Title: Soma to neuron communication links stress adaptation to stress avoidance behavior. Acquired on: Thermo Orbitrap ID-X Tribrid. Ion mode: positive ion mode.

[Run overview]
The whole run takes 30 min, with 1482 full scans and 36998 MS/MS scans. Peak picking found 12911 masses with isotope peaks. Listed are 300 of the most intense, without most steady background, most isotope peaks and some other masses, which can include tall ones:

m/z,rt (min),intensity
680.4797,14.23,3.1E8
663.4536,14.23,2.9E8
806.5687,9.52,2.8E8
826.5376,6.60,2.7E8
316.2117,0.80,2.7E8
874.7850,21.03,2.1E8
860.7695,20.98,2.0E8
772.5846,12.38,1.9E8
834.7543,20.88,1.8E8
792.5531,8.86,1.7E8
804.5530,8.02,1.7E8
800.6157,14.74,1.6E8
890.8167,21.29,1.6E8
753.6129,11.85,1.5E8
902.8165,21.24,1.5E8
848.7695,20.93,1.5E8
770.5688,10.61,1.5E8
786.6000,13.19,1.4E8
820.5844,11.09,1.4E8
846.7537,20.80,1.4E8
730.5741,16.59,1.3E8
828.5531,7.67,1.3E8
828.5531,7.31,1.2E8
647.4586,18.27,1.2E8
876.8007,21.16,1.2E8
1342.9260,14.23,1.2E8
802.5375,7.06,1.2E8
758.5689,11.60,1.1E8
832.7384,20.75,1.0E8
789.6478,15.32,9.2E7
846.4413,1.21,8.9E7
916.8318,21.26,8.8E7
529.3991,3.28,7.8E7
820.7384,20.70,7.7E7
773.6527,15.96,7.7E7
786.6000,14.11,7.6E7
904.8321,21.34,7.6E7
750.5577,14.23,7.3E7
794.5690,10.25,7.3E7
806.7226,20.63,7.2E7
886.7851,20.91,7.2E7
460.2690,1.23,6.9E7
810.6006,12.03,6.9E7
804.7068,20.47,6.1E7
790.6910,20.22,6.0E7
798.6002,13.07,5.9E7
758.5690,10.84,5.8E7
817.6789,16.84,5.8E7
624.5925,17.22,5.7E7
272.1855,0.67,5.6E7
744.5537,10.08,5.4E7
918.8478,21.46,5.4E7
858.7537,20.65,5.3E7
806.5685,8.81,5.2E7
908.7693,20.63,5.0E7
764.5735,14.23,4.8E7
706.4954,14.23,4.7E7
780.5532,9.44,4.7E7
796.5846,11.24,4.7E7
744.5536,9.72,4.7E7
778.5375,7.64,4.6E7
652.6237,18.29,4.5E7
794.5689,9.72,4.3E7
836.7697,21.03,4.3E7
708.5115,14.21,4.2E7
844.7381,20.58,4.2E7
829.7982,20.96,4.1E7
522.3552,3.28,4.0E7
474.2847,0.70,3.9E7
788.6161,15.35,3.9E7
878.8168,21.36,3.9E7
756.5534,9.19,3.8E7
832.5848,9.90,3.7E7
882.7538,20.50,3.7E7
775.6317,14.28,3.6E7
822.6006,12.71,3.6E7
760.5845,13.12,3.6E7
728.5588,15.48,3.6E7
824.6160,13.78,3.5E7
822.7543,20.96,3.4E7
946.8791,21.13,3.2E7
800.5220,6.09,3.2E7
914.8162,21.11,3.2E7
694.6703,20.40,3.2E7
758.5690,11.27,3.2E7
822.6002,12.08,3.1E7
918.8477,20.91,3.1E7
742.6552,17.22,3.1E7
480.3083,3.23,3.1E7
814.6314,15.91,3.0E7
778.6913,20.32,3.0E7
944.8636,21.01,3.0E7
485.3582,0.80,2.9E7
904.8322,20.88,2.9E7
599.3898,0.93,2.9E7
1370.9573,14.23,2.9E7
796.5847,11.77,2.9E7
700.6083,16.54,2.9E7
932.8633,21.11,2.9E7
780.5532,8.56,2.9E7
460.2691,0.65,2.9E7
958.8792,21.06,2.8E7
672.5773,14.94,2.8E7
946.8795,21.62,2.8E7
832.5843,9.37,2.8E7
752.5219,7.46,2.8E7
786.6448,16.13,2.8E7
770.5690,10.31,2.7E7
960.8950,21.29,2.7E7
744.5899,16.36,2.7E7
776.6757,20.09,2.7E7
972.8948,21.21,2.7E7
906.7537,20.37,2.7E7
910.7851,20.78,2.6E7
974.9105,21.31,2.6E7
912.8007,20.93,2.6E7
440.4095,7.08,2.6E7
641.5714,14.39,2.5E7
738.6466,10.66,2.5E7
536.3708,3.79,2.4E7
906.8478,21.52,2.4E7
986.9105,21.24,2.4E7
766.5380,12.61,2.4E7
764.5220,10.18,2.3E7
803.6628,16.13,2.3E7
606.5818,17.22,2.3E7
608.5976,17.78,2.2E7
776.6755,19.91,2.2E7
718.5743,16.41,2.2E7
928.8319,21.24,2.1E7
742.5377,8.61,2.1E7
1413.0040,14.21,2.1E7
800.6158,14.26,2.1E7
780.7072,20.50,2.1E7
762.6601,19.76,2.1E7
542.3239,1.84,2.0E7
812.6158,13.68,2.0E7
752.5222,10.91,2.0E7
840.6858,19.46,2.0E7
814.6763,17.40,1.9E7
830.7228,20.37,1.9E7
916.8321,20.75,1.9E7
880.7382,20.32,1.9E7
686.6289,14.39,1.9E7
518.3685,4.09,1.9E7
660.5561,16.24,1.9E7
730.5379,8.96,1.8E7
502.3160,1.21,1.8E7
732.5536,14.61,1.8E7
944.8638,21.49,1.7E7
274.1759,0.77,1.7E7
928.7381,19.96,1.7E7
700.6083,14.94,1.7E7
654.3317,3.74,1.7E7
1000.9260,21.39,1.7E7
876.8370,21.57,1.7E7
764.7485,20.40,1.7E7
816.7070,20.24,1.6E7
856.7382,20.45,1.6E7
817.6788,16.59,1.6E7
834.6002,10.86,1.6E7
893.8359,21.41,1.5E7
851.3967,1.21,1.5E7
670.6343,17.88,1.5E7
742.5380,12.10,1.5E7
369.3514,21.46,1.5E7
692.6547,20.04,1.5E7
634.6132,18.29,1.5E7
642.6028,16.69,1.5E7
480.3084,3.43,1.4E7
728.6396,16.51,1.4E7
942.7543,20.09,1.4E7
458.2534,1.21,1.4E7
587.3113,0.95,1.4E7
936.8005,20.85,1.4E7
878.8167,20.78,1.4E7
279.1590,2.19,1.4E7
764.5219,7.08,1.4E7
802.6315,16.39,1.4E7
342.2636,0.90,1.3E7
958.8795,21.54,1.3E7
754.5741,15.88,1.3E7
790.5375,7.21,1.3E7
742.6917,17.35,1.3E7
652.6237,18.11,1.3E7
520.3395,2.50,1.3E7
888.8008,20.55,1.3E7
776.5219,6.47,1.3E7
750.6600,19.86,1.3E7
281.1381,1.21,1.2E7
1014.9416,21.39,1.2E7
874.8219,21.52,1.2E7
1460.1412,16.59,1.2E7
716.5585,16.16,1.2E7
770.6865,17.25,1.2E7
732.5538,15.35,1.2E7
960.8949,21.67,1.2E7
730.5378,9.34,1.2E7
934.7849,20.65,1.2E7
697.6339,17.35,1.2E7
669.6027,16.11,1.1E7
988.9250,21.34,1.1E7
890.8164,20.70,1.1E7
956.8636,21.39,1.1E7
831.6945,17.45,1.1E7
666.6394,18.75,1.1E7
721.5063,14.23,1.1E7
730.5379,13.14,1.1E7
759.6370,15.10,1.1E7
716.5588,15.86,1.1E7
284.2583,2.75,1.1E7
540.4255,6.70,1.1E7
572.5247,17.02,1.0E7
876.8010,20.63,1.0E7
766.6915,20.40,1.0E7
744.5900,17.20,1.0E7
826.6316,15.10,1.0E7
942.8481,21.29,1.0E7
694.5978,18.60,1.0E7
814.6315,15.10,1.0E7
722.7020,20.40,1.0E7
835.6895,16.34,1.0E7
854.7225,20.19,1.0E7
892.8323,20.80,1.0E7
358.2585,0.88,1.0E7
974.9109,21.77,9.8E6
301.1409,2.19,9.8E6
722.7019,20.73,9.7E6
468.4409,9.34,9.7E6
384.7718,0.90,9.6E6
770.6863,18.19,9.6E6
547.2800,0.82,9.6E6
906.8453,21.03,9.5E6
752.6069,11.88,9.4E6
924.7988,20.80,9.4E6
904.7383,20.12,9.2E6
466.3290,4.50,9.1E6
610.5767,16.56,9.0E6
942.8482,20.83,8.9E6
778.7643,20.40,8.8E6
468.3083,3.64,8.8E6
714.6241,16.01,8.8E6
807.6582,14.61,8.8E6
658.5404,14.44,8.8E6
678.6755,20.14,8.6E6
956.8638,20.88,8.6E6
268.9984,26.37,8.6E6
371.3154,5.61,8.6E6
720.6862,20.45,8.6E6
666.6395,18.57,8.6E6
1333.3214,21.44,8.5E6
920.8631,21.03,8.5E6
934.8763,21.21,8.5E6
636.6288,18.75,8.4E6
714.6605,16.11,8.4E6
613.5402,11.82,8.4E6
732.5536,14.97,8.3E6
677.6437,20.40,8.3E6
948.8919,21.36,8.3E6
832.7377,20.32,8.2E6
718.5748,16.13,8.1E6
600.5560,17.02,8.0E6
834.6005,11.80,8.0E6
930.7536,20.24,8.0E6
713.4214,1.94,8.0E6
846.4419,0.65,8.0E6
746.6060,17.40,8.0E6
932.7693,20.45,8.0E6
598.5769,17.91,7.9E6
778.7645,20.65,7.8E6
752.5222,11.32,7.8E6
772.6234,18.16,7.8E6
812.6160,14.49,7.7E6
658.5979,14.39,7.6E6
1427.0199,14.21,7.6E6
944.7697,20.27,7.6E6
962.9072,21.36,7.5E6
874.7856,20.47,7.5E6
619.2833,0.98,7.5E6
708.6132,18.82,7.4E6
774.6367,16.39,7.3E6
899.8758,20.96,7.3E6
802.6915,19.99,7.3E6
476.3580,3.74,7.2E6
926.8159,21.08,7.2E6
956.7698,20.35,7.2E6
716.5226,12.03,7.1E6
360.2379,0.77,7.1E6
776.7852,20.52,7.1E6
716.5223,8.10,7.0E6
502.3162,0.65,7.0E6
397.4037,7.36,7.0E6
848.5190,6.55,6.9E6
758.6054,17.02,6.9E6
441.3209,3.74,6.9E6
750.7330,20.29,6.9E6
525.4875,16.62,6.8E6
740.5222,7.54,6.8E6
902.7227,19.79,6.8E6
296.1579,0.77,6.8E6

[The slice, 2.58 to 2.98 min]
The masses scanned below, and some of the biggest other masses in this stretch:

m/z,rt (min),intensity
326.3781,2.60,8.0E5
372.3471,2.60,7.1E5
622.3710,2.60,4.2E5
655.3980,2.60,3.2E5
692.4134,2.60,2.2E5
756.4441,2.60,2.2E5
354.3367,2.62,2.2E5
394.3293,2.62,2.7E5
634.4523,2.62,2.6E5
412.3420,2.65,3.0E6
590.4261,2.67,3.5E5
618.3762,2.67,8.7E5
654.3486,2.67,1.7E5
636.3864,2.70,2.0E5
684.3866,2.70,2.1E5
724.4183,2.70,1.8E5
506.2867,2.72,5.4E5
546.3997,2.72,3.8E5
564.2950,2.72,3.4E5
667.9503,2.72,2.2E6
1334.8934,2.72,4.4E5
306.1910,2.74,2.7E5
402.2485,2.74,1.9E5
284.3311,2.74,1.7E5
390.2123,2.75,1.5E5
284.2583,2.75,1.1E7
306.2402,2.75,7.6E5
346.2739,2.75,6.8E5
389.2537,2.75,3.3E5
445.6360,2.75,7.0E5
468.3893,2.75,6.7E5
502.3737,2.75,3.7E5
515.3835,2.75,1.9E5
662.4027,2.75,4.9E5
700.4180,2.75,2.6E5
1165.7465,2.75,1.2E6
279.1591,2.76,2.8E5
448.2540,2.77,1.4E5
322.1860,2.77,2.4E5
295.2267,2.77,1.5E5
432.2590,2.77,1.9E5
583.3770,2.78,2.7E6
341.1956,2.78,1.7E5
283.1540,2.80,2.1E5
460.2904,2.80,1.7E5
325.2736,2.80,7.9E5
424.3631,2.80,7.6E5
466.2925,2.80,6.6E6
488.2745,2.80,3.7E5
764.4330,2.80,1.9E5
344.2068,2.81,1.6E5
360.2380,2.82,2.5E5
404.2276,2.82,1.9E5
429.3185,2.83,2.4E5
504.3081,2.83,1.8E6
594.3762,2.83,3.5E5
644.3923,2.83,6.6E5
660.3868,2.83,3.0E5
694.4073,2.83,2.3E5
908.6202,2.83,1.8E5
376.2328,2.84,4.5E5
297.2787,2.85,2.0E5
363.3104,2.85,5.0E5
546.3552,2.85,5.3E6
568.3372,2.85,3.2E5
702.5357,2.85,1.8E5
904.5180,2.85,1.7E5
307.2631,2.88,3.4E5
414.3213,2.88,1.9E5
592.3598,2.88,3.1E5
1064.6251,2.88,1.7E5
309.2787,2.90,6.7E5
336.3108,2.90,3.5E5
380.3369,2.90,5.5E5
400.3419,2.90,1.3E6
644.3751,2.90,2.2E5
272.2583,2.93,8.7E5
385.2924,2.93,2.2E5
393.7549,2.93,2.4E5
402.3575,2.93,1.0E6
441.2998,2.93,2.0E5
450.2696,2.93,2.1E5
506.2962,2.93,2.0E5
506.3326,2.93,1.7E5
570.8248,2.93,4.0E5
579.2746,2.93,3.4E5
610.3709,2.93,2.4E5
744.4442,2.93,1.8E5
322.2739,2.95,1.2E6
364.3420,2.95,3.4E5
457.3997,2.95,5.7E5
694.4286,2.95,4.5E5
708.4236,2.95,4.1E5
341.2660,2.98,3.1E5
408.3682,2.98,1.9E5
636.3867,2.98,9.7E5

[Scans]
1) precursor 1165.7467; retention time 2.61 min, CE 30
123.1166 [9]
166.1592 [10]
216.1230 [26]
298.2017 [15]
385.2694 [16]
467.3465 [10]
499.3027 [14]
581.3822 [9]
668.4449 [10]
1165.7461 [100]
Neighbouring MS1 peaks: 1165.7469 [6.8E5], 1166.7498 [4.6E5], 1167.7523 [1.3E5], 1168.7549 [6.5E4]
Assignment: Small ions: 166.1592 C11H20N+, 123.1166 C9H15+.

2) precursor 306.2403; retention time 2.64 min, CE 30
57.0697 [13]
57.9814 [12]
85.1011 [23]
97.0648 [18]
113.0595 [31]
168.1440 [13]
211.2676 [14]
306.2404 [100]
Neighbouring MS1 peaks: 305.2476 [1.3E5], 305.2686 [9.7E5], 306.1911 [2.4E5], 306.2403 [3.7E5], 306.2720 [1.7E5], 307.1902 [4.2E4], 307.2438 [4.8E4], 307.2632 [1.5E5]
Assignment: Tentatively the lipid NAE 15:1 (C17H33NO2, [M+Na]+). This ion alone may not settle the call. The spectrum may be mixed.
Peak formulas, by exact mass: 57.0697 C4H9+; 85.1011 C6H13+; 97.0648 C6H9O+; 113.0595 C6H9O2+; 306.2404 C17H33NNaO2+ precursor

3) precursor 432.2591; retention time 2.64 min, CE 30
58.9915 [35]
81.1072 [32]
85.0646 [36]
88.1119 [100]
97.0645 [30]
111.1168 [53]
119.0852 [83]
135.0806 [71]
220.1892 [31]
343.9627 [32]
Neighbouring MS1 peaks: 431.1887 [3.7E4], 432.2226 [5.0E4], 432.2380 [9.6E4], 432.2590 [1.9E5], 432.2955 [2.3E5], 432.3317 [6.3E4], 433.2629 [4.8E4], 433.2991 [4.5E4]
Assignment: Tentative composition C21H38NO8+. The call may need more than this one scan. The spectrum may be mixed.
Peak formulas, by exact mass: 85.0646 C5H9O+; 97.0645 C6H9O+; 111.1168 C8H15+; 119.0852 C9H11+; 135.0806 C9H11O+

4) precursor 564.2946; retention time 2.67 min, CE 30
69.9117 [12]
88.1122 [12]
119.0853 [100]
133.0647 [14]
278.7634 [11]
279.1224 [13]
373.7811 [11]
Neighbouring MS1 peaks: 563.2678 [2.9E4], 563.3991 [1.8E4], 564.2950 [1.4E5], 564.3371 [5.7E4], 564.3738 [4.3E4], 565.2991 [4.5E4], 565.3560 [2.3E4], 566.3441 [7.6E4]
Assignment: Tentative composition C33H42NO7+.
Peak formulas, by exact mass: 119.0853 C9H11+; 133.0647 C9H9O+; 279.1224 C15H19O5+

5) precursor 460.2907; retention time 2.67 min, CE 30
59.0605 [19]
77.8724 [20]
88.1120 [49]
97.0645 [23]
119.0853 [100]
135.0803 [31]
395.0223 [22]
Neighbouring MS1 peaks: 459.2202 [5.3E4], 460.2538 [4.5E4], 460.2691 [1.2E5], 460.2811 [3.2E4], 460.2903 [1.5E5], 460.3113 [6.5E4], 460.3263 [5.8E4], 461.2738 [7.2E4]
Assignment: Small ions: 135.0803 C9H11O+, 119.0853 C9H11+, 97.0645 C6H9O+, 88.1120 C5H14N+, 59.0605 C2H7N2+. The spectrum may be mixed.

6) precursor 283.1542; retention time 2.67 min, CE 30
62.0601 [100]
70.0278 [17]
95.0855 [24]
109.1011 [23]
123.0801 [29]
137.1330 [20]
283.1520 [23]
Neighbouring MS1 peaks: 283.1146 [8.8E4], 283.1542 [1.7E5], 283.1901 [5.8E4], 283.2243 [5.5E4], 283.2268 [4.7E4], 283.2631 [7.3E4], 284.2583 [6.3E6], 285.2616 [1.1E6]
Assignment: Tentative composition C15H23O5+. A better scan would help confirm this. The spectrum may be mixed.

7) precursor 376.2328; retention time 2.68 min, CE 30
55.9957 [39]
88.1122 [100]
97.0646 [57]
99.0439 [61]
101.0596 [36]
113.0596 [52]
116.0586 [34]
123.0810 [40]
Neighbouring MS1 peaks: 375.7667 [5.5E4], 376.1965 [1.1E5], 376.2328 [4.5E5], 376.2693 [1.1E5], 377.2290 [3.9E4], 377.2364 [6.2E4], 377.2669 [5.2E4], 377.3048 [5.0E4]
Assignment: Tentative composition C18H34NO7+.
Peak formulas, by exact mass: 88.1122 C5H14N+; 97.0646 C6H9O+; 99.0439 C5H7O2+; 101.0596 C5H9O2+; 113.0596 C6H9O2+; 123.0810 C8H11O+

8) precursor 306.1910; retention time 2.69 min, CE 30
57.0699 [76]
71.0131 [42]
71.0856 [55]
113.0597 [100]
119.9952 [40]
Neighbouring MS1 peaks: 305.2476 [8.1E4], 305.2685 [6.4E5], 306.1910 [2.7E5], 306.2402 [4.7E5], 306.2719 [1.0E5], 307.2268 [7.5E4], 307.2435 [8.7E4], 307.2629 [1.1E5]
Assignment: Tentative composition C14H28NO6+. The spectrum may be mixed.
Peak formulas, by exact mass: 57.0699 C4H9+; 71.0131 C3H3O2+; 71.0856 C5H11+; 113.0597 C6H9O2+

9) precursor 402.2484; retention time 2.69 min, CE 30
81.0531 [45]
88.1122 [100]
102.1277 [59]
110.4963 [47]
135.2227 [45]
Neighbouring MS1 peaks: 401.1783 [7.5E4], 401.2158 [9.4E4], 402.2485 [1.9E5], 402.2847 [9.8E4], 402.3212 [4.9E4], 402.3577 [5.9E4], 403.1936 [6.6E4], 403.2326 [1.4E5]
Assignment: Tentative composition C20H36NO7+. A better scan would help confirm this. The spectrum may be mixed.
Peak formulas, by exact mass: 88.1122 C5H14N+; 102.1277 C6H16N+

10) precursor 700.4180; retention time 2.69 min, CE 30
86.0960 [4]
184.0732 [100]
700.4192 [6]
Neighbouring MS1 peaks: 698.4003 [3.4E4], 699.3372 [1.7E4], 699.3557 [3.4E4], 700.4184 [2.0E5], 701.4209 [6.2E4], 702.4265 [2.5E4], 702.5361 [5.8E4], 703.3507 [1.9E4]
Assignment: Tentative composition C36H63NO10P+. This ion alone may not settle the call.
Peak formulas, by exact mass: 86.0960 C5H12N+; 184.0732 C5H15NO4P+; 700.4192 C36H63NO10P+ precursor

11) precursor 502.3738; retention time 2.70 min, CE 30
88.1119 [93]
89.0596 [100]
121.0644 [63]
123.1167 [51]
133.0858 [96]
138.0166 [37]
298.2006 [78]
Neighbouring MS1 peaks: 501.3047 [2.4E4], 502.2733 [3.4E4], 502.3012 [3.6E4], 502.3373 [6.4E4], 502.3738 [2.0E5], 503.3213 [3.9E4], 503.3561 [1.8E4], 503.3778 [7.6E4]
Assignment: The ion is C27H52NO7+. A better scan would help confirm this.
Peak formulas, by exact mass: 121.0644 C8H9O+; 123.1167 C9H15+; 298.2006 C16H28NO4+

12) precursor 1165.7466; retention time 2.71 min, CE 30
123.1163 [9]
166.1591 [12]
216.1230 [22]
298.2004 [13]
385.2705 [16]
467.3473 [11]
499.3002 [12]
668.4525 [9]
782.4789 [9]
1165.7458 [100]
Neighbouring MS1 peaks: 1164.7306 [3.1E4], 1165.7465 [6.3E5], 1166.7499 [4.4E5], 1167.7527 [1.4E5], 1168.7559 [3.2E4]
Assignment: Small ions: 166.1591 C11H20N+, 123.1163 C9H15+.

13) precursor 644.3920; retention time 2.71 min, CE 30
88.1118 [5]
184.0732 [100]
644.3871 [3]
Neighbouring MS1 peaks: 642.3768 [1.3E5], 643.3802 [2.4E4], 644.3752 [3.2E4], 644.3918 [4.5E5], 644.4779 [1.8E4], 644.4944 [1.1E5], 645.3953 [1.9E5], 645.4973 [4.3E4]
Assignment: Tentative composition C33H59NO9P+. This ion alone may not settle the call.
Peak formulas, by exact mass: 88.1118 C5H14N+; 184.0732 C5H15NO4P+; 644.3871 C33H59NO9P+ precursor

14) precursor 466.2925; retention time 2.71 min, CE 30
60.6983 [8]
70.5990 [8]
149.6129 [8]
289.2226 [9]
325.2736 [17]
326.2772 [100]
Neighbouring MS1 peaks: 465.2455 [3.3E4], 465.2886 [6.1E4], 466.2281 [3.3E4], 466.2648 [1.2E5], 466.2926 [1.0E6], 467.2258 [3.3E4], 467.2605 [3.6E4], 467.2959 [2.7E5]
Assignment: The ion is C22H45NO7P+. A better scan would help confirm this.

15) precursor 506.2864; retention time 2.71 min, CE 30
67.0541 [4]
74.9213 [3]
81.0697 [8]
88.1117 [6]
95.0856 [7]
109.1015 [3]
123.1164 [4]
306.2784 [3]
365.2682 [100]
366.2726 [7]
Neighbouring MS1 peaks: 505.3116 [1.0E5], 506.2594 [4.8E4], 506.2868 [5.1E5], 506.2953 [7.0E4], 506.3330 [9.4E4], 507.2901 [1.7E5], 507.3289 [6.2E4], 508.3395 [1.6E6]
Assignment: Tentative composition C24H45NO8P+.
Peak formulas, by exact mass: 81.0697 C6H9+; 88.1117 C5H14N+; 95.0856 C7H11+; 365.2682 C22H37O4+

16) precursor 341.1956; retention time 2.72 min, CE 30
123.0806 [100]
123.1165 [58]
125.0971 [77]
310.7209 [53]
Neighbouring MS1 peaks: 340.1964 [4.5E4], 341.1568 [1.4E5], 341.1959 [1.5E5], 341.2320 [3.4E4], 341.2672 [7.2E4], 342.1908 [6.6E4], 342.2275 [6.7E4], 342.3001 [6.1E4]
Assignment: Tentative composition C18H29O6+. The spectrum may be mixed.
Peak formulas, by exact mass: 123.0806 C8H11O+; 123.1165 C9H15+

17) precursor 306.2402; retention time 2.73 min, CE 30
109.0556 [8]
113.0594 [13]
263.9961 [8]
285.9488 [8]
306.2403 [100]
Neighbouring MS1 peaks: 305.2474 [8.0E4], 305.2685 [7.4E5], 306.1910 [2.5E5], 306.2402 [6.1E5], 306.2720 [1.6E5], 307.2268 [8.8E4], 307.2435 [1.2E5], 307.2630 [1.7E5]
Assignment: The ion is C17H33NNaO2+. This ion alone may not settle the call.

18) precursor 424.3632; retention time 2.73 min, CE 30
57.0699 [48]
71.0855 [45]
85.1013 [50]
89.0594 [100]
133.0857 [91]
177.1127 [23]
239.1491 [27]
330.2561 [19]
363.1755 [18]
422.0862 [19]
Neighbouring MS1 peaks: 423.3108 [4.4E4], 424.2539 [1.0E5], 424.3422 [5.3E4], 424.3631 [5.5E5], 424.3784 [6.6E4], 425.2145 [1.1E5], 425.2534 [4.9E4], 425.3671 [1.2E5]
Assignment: Likely Laureth-5, CCCCCCCCCCCCOCCOCCOCCOCCOCCO or a close isomer (C22H46O6, [M+NH4]+).
Peak formulas, by exact mass: 57.0699 C4H9+; 71.0855 C5H11+; 85.1013 C6H13+; 239.1491 C10H23O6+

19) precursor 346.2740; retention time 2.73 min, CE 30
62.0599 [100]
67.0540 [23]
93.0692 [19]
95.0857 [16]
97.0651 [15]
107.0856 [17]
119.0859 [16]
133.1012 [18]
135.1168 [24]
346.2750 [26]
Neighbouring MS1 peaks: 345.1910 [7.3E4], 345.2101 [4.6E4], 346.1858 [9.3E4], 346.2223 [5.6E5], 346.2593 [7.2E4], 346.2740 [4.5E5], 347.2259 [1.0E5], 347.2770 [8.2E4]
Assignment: Probably NAE 20:5, C22H35NO2, as [M+H]+. The spectrum may be mixed.
Peak formulas, by exact mass: 62.0599 C2H8NO+; 67.0540 C5H7+; 93.0692 C7H9+; 95.0857 C7H11+; 97.0651 C6H9O+; 107.0856 C8H11+; 119.0859 C9H11+; 133.1012 C10H13+; 135.1168 C10H15+; 346.2750 C22H36NO2+ precursor

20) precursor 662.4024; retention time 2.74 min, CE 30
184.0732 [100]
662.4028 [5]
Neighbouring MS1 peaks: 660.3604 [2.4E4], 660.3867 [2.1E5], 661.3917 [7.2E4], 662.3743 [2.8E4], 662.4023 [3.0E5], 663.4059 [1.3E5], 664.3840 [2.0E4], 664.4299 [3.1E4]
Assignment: Ion C33H61NO10P+, likely [M+H]+ of C33H60NO10P; structure open.
Peak formulas, by exact mass: 184.0732 C5H15NO4P+; 662.4028 C33H61NO10P+ precursor

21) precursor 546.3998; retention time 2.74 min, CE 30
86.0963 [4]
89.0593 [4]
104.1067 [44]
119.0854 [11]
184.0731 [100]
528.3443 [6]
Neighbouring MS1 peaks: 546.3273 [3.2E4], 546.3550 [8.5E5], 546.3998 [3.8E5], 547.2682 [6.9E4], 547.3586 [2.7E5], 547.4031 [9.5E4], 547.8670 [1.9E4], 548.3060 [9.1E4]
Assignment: Small ions: 119.0854 C9H11+, 104.1067 C5H14NO+. Often a marker: 104.1067 (choline); isomers are possible. The spectrum may be mixed.

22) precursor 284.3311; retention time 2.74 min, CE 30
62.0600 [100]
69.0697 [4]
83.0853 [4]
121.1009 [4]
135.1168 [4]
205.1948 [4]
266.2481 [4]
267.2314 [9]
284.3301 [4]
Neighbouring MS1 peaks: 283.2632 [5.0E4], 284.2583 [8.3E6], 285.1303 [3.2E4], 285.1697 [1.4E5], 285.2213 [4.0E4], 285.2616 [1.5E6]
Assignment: Tentative composition C19H42N+. The call may need more than this one scan. Some main peaks are unassigned, so the spectrum may be mixed. The spectrum may be mixed.

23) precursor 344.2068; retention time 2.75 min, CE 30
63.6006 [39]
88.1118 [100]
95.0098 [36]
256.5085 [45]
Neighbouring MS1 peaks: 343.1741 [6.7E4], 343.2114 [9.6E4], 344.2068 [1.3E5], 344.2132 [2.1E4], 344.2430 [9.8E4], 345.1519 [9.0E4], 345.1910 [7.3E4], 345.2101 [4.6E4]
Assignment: Tentative composition C17H30NO6+. This ion alone may not settle the call. Some main peaks are unassigned, so the spectrum may be mixed. The spectrum may be mixed.

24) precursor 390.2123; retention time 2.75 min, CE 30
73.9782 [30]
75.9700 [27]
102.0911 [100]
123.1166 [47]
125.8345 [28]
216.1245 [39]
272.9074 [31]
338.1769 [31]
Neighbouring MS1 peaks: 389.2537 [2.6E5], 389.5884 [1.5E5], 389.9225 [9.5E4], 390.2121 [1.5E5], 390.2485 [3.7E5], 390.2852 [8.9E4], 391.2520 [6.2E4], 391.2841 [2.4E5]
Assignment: Tentative composition C18H32NO8+. A better scan would help confirm this. The spectrum may be mixed.

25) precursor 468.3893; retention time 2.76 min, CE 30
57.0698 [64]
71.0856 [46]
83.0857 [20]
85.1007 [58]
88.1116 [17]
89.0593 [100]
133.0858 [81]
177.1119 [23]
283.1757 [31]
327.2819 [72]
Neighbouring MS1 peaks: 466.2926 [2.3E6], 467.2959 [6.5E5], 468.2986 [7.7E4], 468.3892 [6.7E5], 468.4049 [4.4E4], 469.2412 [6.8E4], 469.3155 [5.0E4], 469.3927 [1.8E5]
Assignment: Tentatively Hexaethylene glycol monododecyl ether, CCCCCCCCCCCCOCCOCCOCCOCCOCCOCCO or a related isomer (C24H50O7, [M+NH4]+).
Peak formulas, by exact mass: 57.0698 C4H9+; 71.0856 C5H11+; 83.0857 C6H11+; 85.1007 C6H13+

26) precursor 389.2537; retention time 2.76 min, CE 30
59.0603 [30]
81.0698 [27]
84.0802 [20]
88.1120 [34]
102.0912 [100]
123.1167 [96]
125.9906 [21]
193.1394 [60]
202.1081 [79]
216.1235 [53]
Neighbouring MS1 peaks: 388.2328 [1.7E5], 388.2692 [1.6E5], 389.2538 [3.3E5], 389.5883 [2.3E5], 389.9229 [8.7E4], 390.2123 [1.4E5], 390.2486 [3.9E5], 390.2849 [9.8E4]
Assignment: Small ions: 123.1167 C9H15+, 102.0912 C5H12NO+, 88.1120 C5H14N+, 84.0802 C5H10N+, 81.0698 C6H9+, 59.0603 C2H7N2+. Often a marker: 84.0802 (lysine or pipecolate immonium); isomers are possible. The spectrum may be mixed.

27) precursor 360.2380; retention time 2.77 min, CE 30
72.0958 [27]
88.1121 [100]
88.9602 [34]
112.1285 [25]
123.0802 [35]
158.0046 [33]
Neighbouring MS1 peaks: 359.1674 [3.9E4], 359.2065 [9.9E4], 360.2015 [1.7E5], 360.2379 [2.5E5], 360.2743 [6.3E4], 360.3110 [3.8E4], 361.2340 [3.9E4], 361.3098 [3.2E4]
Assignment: Tentative composition C18H34NO6+. A better scan would help confirm this. The spectrum may be mixed.
Peak formulas, by exact mass: 88.1121 C5H14N+; 123.0802 C8H11O+

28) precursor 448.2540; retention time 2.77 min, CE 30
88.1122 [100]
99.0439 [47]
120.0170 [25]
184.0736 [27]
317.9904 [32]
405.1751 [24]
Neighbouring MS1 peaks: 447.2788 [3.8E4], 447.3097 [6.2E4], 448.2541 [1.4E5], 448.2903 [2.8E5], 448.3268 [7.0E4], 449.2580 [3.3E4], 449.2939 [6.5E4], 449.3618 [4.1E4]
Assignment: Small ions: 99.0439 C5H7O2+, 88.1122 C5H14N+. The spectrum may be mixed.

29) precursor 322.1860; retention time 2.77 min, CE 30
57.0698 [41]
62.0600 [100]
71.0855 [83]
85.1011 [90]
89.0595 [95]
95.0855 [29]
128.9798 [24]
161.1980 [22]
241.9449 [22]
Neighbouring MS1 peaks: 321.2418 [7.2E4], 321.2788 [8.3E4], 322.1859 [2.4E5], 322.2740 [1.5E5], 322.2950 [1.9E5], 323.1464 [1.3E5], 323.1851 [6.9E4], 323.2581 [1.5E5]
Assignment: Tentative composition C14H28NO7+. This ion alone may not settle the call. The spectrum may be mixed.
Peak formulas, by exact mass: 57.0698 C4H9+; 62.0600 C2H8NO+; 71.0855 C5H11+; 85.1011 C6H13+; 89.0595 C4H9O2+; 95.0855 C7H11+

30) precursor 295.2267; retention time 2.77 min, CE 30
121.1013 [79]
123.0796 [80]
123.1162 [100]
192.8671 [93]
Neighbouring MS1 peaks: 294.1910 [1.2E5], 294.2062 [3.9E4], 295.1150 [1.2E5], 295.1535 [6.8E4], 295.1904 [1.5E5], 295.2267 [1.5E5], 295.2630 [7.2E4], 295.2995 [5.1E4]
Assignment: Tentative composition C18H31O3+. The spectrum may be mixed.
Peak formulas, by exact mass: 121.1013 C9H13+; 123.0796 C8H11O+; 123.1162 C9H15+

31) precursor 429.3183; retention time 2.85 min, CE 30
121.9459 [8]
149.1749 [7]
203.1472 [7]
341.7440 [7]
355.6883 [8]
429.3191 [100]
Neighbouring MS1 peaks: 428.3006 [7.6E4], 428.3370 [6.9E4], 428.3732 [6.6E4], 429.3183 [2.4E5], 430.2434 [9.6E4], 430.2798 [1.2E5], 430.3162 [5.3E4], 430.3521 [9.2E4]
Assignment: Elutes with scan 18, and the two masses fit one molecule, C22H46O6, as [M+NH4]+ there and [M+Na]+ here. So this ion is probably C22H46NaO6+.

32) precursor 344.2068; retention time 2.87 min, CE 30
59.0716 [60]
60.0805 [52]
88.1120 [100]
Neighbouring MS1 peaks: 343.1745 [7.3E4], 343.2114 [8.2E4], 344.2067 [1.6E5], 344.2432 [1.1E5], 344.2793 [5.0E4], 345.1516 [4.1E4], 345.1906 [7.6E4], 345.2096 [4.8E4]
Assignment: Tentative composition C17H30NO6+. This ion alone may not settle the call. The spectrum may be mixed.
Peak formulas, by exact mass: 60.0805 C3H10N+; 88.1120 C5H14N+

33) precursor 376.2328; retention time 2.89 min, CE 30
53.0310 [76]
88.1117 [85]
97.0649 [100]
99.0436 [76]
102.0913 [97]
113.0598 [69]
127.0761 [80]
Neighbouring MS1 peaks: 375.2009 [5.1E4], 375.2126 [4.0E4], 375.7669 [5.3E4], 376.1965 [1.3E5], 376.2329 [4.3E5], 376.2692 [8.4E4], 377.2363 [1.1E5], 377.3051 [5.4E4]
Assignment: Tentative composition C18H34NO7+. A better scan would help confirm this.
Peak formulas, by exact mass: 88.1117 C5H14N+; 97.0649 C6H9O+; 99.0436 C5H7O2+; 102.0913 C5H12NO+; 113.0598 C6H9O2+

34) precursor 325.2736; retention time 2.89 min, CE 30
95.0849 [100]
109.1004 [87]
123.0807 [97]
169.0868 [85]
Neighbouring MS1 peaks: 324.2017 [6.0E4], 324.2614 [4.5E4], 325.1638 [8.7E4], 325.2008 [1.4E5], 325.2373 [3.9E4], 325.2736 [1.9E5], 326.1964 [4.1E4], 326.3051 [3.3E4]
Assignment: Elutes with scan 14, which has this ion among its fragments, so it may be a piece formed before the scan. From this scan alone: Tentative composition C20H37O3+. The spectrum may be mixed.
Peak formulas, by exact mass: 95.0849 C7H11+; 109.1004 C8H13+; 123.0807 C8H11O+

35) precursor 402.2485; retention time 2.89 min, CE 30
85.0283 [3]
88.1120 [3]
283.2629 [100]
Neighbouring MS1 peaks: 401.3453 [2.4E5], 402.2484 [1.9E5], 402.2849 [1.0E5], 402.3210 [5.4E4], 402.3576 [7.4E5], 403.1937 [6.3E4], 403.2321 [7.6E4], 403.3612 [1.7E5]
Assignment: Tentative composition C20H36NO7+. This ion alone may not settle the call. The spectrum may be mixed.
Peak formulas, by exact mass: 283.2629 C18H35O2+

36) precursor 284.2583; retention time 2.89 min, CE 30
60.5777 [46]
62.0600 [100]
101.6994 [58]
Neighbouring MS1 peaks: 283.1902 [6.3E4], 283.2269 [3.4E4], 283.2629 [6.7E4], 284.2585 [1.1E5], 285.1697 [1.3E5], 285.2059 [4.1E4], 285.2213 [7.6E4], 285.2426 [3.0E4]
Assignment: This mass peaks at the same time as that of scan 2, and together they fit one molecule, C17H33NO2, as [M+Na]+ there and [M+H]+ here. The ion is then C17H34NO2+.

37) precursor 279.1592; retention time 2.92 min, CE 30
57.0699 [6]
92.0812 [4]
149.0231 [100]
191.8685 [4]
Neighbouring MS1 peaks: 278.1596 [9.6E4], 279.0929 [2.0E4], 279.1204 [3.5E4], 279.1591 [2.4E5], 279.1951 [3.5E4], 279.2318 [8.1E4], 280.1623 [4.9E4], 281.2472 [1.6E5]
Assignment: Ion C16H23O4+, likely [M+H]+ of C16H22O4; structure open.
Peak formulas, by exact mass: 57.0699 C4H9+; 149.0231 C8H5O3+
Chance of each structure for C16H22O4 [M+H]+: Dibutyl phthalate, CCCCOC(=O)c1ccccc1C(=O)OCCCC, p=0.26; Diisobutyl phthalate, CC(C)COC(=O)c1ccccc1C(=O)OCC(C)C, p=0.16; Octyl hydrogen phthalate, CCCCCCCCOC(=O)c1ccccc1C(=O)O, p=0.04; something else, p=0.54

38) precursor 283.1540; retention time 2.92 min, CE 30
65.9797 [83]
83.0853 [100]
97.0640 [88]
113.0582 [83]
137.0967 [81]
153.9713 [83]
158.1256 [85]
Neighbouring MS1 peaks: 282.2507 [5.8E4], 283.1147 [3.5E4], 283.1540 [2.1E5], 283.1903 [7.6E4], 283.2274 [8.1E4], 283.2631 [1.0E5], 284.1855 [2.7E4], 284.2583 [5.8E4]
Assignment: The ion is C15H23O5+. May be an in-source fragment. The spectrum may be mixed.

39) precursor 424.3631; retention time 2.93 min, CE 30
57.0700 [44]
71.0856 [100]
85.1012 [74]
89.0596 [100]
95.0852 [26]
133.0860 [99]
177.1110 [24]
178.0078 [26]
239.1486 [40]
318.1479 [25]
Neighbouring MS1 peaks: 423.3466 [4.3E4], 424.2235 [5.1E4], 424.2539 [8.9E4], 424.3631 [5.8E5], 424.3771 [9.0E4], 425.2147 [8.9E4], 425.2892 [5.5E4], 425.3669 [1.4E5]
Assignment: Likely Laureth-5, CCCCCCCCCCCCOCCOCCOCCOCCOCCO or a close isomer (C22H46O6, [M+NH4]+). Likely class: Organooxygen compounds.
Peak formulas, by exact mass: 57.0700 C4H9+; 71.0856 C5H11+; 85.1012 C6H13+; 95.0852 C7H11+; 239.1486 C10H23O6+

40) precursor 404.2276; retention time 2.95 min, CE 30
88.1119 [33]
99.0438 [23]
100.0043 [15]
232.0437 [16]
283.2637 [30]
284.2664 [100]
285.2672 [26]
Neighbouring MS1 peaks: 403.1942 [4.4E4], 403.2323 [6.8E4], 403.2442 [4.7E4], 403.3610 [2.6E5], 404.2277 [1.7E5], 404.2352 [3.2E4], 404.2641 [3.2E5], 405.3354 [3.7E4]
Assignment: Small ions: 99.0438 C5H7O2+, 88.1119 C5H14N+. The spectrum may be mixed.

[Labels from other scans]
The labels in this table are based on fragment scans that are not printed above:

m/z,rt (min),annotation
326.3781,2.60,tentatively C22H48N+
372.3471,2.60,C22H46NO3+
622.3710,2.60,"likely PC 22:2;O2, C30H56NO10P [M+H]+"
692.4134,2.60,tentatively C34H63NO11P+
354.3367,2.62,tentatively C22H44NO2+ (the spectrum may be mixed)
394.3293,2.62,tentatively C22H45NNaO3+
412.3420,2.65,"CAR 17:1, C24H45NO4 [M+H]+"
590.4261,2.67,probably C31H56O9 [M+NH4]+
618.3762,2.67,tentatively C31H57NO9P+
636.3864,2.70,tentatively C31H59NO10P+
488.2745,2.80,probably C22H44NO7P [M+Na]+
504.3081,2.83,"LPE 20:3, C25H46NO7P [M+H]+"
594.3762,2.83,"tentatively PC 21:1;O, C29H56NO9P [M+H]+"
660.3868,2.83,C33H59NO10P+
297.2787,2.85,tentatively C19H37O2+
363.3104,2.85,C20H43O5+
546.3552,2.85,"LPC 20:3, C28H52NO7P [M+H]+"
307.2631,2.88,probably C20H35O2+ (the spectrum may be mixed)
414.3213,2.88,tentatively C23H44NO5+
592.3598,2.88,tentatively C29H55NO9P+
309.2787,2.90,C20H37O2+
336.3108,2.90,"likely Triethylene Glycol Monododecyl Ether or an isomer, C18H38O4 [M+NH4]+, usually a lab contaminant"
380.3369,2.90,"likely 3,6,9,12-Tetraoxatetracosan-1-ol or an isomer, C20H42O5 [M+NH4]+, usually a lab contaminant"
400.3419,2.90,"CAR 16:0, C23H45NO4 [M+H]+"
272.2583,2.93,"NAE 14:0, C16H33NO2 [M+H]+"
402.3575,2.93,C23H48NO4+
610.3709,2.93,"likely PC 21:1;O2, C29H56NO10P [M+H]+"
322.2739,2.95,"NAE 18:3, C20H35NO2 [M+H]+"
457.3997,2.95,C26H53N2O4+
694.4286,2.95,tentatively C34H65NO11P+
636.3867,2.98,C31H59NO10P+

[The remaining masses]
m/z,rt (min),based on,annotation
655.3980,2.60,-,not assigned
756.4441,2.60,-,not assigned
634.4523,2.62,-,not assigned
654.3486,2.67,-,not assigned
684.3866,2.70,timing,probably [M+Na]+ of the molecule that gives 662.4027 (C33H60NO10P)
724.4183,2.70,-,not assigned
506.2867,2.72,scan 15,tentatively C24H45NO8P+
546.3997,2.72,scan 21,not assigned
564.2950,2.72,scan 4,tentatively C33H42NO7+
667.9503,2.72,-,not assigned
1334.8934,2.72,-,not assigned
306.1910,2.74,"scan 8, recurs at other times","tentatively C14H28NO6+ (the spectrum may be mixed) (perhaps background, or a peak's tail)"
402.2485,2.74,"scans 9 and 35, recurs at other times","tentatively C20H36NO7+ (the spectrum may be mixed) (perhaps background, or a peak's tail)"
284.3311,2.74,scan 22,tentatively C19H42N+ (the spectrum may be mixed)
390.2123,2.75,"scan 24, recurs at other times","tentatively C18H32NO8+ (the spectrum may be mixed) (perhaps background, or a peak's tail)"
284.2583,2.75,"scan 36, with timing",probably [M+H]+ of the molecule that gives 306.2402 (tentatively NAE 15:1)
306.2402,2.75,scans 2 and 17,"tentatively NAE 15:1, C17H33NO2 [M+Na]+ (the spectrum may be mixed)"
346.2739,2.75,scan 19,"likely NAE 20:5, C22H35NO2 [M+H]+ (the spectrum may be mixed)"
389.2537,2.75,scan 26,not assigned
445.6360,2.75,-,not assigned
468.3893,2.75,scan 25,"tentatively Hexaethylene glycol monododecyl ether or an isomer, C24H50O7 [M+NH4]+, usually a lab contaminant"
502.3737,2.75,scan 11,probably C27H52NO7+
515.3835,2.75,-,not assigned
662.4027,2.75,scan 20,probably C33H60NO10P [M+H]+
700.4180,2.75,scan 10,tentatively C36H63NO10P+
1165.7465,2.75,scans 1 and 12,not assigned
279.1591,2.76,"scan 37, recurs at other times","probably C16H22O4 [M+H]+ (perhaps background, or a peak's tail)"
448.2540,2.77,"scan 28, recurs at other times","not assigned (perhaps background, or a peak's tail)"
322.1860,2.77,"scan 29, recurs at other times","tentatively C14H28NO7+ (the spectrum may be mixed) (perhaps background, or a peak's tail)"
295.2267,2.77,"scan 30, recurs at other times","tentatively C18H31O3+ (the spectrum may be mixed) (perhaps background, or a peak's tail)"
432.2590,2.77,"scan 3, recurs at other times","tentatively C21H38NO8+ (the spectrum may be mixed) (perhaps background, or a peak's tail)"
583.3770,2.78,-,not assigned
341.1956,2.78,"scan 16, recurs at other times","tentatively C18H29O6+ (the spectrum may be mixed) (perhaps background, or a peak's tail)"
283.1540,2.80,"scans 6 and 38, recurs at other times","tentatively C15H23O5+ (the spectrum may be mixed) (perhaps background, or a peak's tail)"
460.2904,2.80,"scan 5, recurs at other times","not assigned (perhaps background, or a peak's tail)"
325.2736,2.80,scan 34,tentatively C20H37O3+ (the spectrum may be mixed)
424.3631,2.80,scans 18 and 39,"likely Laureth-5 or an isomer, C22H46O6 [M+NH4]+, usually a lab contaminant"
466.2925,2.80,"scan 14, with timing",probably [M+H]+ of the molecule that gives 488.2745 (C22H44NO7P)
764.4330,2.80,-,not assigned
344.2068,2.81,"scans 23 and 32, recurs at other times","tentatively C17H30NO6+ (the spectrum may be mixed) (perhaps background, or a peak's tail)"
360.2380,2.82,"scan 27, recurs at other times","tentatively C18H34NO6+ (the spectrum may be mixed) (perhaps background, or a peak's tail)"
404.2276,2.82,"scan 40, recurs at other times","not assigned (perhaps background, or a peak's tail)"
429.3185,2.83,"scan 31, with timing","probably [M+Na]+ of the molecule that gives 424.3631 (likely Laureth-5 or an isomer), usually a lab contaminant"
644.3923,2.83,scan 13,tentatively C33H59NO9P+
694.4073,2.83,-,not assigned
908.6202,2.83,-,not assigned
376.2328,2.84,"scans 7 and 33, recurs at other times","tentatively C18H34NO7+ (perhaps background, or a peak's tail)"
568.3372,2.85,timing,probably [M+Na]+ of the molecule that gives 546.3552 (LPC 20:3)
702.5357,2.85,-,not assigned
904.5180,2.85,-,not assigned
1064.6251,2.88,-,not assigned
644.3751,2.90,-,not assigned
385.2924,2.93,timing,"probably [M+Na]+ of the molecule that gives 380.3369 (likely 3,6,9,12-Tetraoxatetracosan-1-ol or an isomer), usually a lab contaminant"
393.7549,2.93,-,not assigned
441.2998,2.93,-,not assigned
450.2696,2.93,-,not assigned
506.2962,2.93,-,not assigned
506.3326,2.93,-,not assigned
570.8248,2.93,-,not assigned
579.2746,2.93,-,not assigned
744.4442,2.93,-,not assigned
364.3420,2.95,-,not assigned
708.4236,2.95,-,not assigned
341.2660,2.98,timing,"probably [M+Na]+ of the molecule that gives 336.3108 (likely Triethylene Glycol Monododecyl Ether or an isomer), usually a lab contaminant"
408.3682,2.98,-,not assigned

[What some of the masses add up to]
- At 2.75 min, 2 masses probably come from one molecule, tentatively NAE 15:1 (C17H33NO2): 306.2402 [M+Na]+ and 284.2583 [M+H]+.
- At 2.75 min, 2 masses probably come from one molecule, C33H60NO10P: 662.4027 [M+H]+ and 684.3866 [M+Na]+.
- At 2.80 min, 2 masses probably come from one molecule, likely Laureth-5 or an isomer (C22H46O6), usually a lab contaminant: 424.3631 [M+NH4]+ and 429.3185 [M+Na]+.
- At 2.80 min, 2 masses probably come from one molecule, C22H44NO7P: 488.2745 [M+Na]+ and 466.2925 [M+H]+.
- At 2.85 min, 2 masses probably come from one molecule, LPC 20:3 (C28H52NO7P): 546.3552 [M+H]+ and 568.3372 [M+Na]+.
- At 2.90 min, 2 masses probably come from one molecule, likely 3,6,9,12-Tetraoxatetracosan-1-ol or an isomer (C20H42O5), usually a lab contaminant: 380.3369 [M+NH4]+ and 385.2924 [M+Na]+.
- At 2.90 min, 2 masses probably come from one molecule, likely Triethylene Glycol Monododecyl Ether or an isomer (C18H38O4), usually a lab contaminant: 336.3108 [M+NH4]+ and 341.2660 [M+Na]+.